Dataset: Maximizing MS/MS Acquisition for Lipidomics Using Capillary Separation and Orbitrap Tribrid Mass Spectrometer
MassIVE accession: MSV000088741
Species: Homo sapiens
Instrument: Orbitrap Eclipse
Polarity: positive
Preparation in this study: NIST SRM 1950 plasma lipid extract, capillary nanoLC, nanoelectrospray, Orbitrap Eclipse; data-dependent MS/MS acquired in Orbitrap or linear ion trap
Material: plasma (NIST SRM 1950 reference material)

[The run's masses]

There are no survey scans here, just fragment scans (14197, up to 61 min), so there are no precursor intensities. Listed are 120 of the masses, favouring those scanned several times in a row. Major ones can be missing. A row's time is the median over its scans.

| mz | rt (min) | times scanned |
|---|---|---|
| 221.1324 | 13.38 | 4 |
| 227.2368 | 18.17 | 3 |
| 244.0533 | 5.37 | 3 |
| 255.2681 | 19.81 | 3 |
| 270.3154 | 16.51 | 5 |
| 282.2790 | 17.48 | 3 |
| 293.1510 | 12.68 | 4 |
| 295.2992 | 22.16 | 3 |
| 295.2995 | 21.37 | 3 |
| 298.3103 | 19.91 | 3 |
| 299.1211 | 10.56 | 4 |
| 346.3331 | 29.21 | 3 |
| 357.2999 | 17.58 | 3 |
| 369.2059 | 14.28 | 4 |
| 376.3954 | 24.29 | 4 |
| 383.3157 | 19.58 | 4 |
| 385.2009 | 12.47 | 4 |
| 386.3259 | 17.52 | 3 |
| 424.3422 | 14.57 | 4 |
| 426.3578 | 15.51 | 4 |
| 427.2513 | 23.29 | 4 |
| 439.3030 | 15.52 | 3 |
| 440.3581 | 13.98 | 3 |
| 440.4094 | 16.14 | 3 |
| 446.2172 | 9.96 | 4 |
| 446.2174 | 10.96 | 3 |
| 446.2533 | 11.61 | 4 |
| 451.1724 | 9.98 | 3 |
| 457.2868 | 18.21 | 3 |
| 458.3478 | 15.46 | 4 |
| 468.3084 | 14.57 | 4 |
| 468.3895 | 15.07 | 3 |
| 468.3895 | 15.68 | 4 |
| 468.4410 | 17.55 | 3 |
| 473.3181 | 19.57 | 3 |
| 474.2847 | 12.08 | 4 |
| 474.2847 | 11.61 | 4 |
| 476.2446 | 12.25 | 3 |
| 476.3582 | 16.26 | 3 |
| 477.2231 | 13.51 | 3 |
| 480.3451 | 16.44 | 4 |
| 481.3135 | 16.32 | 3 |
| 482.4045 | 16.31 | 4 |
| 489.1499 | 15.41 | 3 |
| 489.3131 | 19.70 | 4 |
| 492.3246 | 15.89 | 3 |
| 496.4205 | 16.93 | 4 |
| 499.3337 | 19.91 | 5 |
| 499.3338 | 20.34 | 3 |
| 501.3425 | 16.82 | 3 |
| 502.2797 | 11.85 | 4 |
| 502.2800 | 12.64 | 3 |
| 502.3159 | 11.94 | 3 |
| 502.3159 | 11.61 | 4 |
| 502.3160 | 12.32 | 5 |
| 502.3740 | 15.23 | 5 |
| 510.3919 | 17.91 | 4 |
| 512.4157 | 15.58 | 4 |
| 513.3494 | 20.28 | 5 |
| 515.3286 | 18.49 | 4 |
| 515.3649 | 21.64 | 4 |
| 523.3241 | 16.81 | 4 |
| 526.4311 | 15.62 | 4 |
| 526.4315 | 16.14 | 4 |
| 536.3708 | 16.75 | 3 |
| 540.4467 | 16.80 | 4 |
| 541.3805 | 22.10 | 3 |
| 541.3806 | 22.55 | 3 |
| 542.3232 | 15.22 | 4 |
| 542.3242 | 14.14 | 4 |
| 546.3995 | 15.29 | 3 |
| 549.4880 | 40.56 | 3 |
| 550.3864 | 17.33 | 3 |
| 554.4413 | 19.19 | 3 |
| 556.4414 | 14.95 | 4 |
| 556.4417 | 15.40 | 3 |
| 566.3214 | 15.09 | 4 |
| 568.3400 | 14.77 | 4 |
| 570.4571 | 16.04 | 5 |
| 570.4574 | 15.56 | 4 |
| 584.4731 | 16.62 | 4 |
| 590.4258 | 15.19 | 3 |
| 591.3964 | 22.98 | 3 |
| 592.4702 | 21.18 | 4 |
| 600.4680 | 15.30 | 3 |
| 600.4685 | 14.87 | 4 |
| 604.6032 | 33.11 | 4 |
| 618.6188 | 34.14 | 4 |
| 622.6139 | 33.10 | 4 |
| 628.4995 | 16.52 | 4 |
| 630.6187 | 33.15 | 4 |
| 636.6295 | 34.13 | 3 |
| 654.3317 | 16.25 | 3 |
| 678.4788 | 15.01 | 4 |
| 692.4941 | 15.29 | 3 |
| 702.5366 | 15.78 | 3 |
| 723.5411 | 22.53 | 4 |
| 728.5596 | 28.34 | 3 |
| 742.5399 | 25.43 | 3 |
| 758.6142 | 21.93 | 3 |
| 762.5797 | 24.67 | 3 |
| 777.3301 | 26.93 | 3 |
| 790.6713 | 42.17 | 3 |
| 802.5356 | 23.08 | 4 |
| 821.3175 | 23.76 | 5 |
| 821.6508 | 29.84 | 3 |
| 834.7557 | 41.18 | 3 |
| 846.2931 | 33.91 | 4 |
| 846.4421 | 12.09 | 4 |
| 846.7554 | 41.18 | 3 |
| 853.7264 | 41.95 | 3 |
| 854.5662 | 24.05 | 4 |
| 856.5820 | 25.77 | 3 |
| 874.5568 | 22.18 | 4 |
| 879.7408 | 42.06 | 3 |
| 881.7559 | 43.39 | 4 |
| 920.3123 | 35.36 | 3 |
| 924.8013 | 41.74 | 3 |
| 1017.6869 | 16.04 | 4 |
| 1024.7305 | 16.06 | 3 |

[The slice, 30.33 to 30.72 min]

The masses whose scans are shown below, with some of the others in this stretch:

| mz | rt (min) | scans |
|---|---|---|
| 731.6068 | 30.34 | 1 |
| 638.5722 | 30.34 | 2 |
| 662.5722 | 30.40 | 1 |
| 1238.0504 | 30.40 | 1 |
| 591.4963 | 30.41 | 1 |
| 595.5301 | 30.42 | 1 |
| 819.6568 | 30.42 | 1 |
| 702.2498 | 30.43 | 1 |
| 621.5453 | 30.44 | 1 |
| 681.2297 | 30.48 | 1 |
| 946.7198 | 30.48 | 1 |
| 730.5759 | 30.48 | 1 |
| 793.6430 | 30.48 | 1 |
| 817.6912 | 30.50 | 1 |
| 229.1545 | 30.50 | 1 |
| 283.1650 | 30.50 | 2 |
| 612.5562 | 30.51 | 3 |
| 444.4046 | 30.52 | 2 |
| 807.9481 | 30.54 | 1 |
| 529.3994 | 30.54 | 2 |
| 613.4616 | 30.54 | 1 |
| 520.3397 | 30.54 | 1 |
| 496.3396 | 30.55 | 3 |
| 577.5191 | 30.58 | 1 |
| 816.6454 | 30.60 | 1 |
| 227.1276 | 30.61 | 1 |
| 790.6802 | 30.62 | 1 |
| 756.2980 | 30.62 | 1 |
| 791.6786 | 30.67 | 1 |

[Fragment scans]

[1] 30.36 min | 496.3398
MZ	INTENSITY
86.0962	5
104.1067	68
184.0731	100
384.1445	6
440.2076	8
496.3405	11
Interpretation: LPC 16:0, C24H50NO7P, [M+H]+; lysophosphatidylcholine by its class-specific fragments.
Peak assignments: 496.3405 C24H51NO7P+ (precursor) | 184.0731 C5H15NO4P+ | 104.1067 C5H14NO+ | 86.0962 C5H12N+

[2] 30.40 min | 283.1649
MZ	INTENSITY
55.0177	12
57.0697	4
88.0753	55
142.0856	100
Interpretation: Ion formula probably C14H23N2O4+. Confidence 0.74.
Peak assignments: 142.0856 C7H12NO2+ loss of C7H11NO2 | 88.0753 C4H10NO+ loss of C10H13NO3 | 57.0697 C4H9+ | 55.0177 C3H3O+

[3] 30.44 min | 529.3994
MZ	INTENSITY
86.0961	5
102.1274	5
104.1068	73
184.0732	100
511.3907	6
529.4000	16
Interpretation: Formula only (level 4): ion C32H53N2O4+; adduct uncertain.
Peak assignments: 529.4000 C32H53N2O4+ (precursor) | 104.1068 C5H14NO+ | 102.1274 C6H16N+ | 86.0961 C5H12N+

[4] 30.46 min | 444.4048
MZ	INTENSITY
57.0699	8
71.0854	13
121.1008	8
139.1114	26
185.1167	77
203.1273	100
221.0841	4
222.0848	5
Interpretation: Ion C26H54NO4+, likely [M+NH4]+ of C26H50O4; structure open. Confidence 0.96. Class: Fatty Acyls.
Ranked candidates for C26H50O4 [M+NH4]+: bis (2ethylhexyl) sebacate, CCCCC(CC)COC(=O)CCCCCCCCC(=O)OCC(CC)CCCC 0.22 | Dioctyl sebacate, CCCCCCCCOC(=O)CCCCCCCCC(=O)OCCCCCCCC 0.08 | something else 0.70
Peak assignments: 203.1273 C10H19O4+ | 185.1167 C10H17O3+ | 139.1114 C9H15O+ | 121.1008 C9H13+ | 71.0854 C5H11+ | 57.0699 C4H9+

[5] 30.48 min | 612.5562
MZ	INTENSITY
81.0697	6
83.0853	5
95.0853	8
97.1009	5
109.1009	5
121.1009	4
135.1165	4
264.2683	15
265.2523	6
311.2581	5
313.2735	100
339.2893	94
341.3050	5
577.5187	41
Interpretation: DG 16:0_18:1, C37H70O5, [M+NH4]+; diacylglycerol by its class-specific fragments.
Peak assignments: 577.5187 C37H69O4+ loss of H2O + NH3 | 341.3050 C21H41O3+ | 339.2893 C21H39O3+ | 313.2735 C19H37O3+ | 311.2581 C19H35O3+ | 265.2523 C18H33O+ | 264.2683 C18H34N+ | 135.1165 C10H15+ | 121.1009 C9H13+ | 109.1009 C8H13+ | 97.1009 C7H13+ | 95.0853 C7H11+ | 83.0853 C6H11+ | 81.0697 C6H9+

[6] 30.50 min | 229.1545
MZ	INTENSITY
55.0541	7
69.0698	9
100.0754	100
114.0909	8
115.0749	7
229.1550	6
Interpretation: Ion formula probably C11H21N2O3+. Confidence 0.81.
Peak assignments: 229.1550 C11H21N2O3+ (precursor) | 115.0749 C6H11O2+ loss of C5H10N2O | 114.0909 C6H12NO+ loss of C5H9NO2 | 100.0754 C5H10NO+ loss of C6H11NO2 | 69.0698 C5H9+ loss of C6H12N2O3 | 55.0541 C4H7+ loss of C7H14N2O3

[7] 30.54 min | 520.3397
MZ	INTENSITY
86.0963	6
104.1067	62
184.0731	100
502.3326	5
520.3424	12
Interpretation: [M+H]+ of LPC 18:2, C26H50NO7P (rule-based lipid annotation). Double-bond position and branching are not determined.
Peak assignments: 520.3424 C26H51NO7P+ (precursor) | 184.0731 C5H15NO4P+ | 104.1067 C5H14NO+ | 86.0963 C5H12N+

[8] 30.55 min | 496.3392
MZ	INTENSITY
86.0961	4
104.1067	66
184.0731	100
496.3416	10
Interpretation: lysophosphatidylcholine; LPC 16:0; C24H50NO7P; [M+H]+. The spectrum gives chain length, not branching or attachment site.
Peak assignments: 496.3416 C24H51NO7P+ (precursor) | 184.0731 C5H15NO4P+ | 104.1067 C5H14NO+ | 86.0961 C5H12N+

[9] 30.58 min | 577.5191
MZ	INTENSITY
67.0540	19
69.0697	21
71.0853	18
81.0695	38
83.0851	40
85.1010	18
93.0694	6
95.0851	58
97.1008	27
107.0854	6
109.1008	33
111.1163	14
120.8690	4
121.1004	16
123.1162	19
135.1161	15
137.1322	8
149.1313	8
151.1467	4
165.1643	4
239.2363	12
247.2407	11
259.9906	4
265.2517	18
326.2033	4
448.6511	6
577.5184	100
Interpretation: Ion C37H69O4+, likely [M+H-H2O]+ of C37H70O5; structure open. Confidence 0.95. Class: Glycerolipids.
Peak assignments: 577.5184 C37H69O4+ (precursor) | 265.2517 C18H33O+ | 247.2407 C18H31+ | 239.2363 C16H31O+ | 151.1467 C11H19+ | 149.1313 C11H17+ | 137.1322 C10H17+ | 135.1161 C10H15+ | 123.1162 C9H15+ | 121.1004 C9H13+ | 111.1163 C8H15+ | 109.1008 C8H13+ | 107.0854 C8H11+ | 97.1008 C7H13+ | 95.0851 C7H11+ | 93.0694 C7H9+ | 85.1010 C6H13+ | 83.0851 C6H11+ | 81.0695 C6H9+ | 71.0853 C5H11+ | 69.0697 C5H9+ | 67.0540 C5H7+

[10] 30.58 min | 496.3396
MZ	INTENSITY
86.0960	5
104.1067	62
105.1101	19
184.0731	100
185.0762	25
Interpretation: Lipid: LPC 16:0 (C24H50NO7P, [M+H]+). Branching and the place of the chain on the backbone are not determined.
Peak assignments: 184.0731 C5H15NO4P+ | 104.1067 C5H14NO+ | 86.0960 C5H12N+

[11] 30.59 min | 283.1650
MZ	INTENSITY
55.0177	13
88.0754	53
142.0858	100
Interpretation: Ion formula probably C14H23N2O4+. Confidence 0.74.
Peak assignments: 142.0858 C7H12NO2+ loss of C7H11NO2 | 88.0754 C4H10NO+ loss of C10H13NO3 | 55.0177 C3H3O+

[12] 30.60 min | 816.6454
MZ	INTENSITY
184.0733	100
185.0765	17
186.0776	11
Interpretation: Fragments are those of a phosphatidylcholine. Mass fits PC 38:1, C46H90NO8P, as [M+H]+. Only the total of carbons and double bonds is known.
Peak assignments: 184.0733 C5H15NO4P+

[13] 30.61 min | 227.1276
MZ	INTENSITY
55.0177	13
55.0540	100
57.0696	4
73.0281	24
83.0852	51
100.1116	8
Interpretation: Ion C12H19O4+, likely [M+H]+ of C12H18O4; structure open. Confidence 0.98.
Ranked candidates for C12H18O4 [M+H]+: 1,6-Bis(acryloyloxy)hexane, C=CC(=O)OCCCCCCOC(=O)C=C 0.49 | (3-methyl-5-prop-2-enoyloxypentyl) prop-2-enoate, C=CC(=O)OCCC(C)CCOC(=O)C=C 0.07 | 2-prop-2-enoyloxyhexyl prop-2-enoate, C=CC(=O)OCC(CCCC)OC(=O)C=C 0.04 | 5-prop-2-enoyloxyhexyl prop-2-enoate, C=CC(=O)OCCCCC(C)OC(=O)C=C 0.04 | something else 0.36
Peak assignments: 83.0852 C6H11+ loss of C6H8O4 | 73.0281 C3H5O2+ loss of C9H14O2 | 57.0696 C4H9+ loss of C8H10O4 | 55.0540 C4H7+ loss of C8H12O4 | 55.0177 C3H3O+ loss of C9H16O3

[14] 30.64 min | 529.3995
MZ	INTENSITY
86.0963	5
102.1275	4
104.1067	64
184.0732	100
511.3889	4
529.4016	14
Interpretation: Formula only (level 4): ion C32H53N2O4+; adduct uncertain.
Peak assignments: 529.4016 C32H53N2O4+ (precursor) | 511.3889 C32H51N2O3+ loss of H2O | 104.1067 C5H14NO+ | 102.1275 C6H16N+ | 86.0963 C5H12N+

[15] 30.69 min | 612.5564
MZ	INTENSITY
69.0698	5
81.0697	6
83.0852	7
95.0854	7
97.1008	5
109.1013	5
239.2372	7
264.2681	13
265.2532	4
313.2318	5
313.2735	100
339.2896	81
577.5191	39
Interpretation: diacylglycerol; DG 16:0_18:1; C37H70O5; [M+NH4]+. Chain lengths come from the fragments; sn-positions and double-bond positions are open.
Peak assignments: 577.5191 C37H69O4+ loss of H2O + NH3 | 339.2896 C21H39O3+ | 313.2735 C19H37O3+ | 264.2681 C18H34N+ | 239.2372 C16H31O+ | 109.1013 C8H13+ | 97.1008 C7H13+ | 95.0854 C7H11+ | 83.0852 C6H11+ | 81.0697 C6H9+ | 69.0698 C5H9+

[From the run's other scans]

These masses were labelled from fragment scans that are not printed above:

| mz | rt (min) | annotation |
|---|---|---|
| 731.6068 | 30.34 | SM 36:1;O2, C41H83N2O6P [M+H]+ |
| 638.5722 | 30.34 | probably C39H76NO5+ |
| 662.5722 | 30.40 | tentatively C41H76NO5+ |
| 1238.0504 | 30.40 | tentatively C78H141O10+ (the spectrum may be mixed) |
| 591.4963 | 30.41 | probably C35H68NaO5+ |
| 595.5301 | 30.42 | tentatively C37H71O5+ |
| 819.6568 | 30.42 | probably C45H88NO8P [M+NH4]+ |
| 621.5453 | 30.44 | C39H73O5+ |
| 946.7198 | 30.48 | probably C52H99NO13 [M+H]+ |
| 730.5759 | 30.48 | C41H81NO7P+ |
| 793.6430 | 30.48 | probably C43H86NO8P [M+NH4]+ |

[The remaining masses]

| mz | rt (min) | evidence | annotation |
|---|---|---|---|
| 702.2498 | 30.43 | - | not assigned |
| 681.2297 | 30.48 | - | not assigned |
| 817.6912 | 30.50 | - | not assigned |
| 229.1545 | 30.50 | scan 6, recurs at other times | tentatively C11H21N2O3+ (perhaps background, or a peak's tail) |
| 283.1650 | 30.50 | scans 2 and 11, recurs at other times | tentatively C14H23N2O4+ (perhaps background, or a peak's tail) |
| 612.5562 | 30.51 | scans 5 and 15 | DG 16:0_18:1, C37H70O5 [M+NH4]+ |
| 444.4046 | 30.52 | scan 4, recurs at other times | probably C26H50O4 [M+NH4]+ (perhaps background, or a peak's tail) |
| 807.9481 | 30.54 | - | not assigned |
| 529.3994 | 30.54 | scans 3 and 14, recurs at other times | C32H53N2O4+ (perhaps background, or a peak's tail) |
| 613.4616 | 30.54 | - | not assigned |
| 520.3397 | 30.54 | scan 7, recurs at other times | LPC 18:2, C26H50NO7P [M+H]+ (perhaps background, or a peak's tail) |
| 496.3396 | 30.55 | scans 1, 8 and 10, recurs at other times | LPC 16:0, C24H50NO7P [M+H]+ (perhaps background, or a peak's tail) |
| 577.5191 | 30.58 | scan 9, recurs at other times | probably C37H70O5 [M+H-H2O]+ (perhaps background, or a peak's tail) |
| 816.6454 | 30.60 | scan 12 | PC 38:1, C46H90NO8P [M+H]+ |
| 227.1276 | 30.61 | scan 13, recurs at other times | probably C12H18O4 [M+H]+ (perhaps background, or a peak's tail) |
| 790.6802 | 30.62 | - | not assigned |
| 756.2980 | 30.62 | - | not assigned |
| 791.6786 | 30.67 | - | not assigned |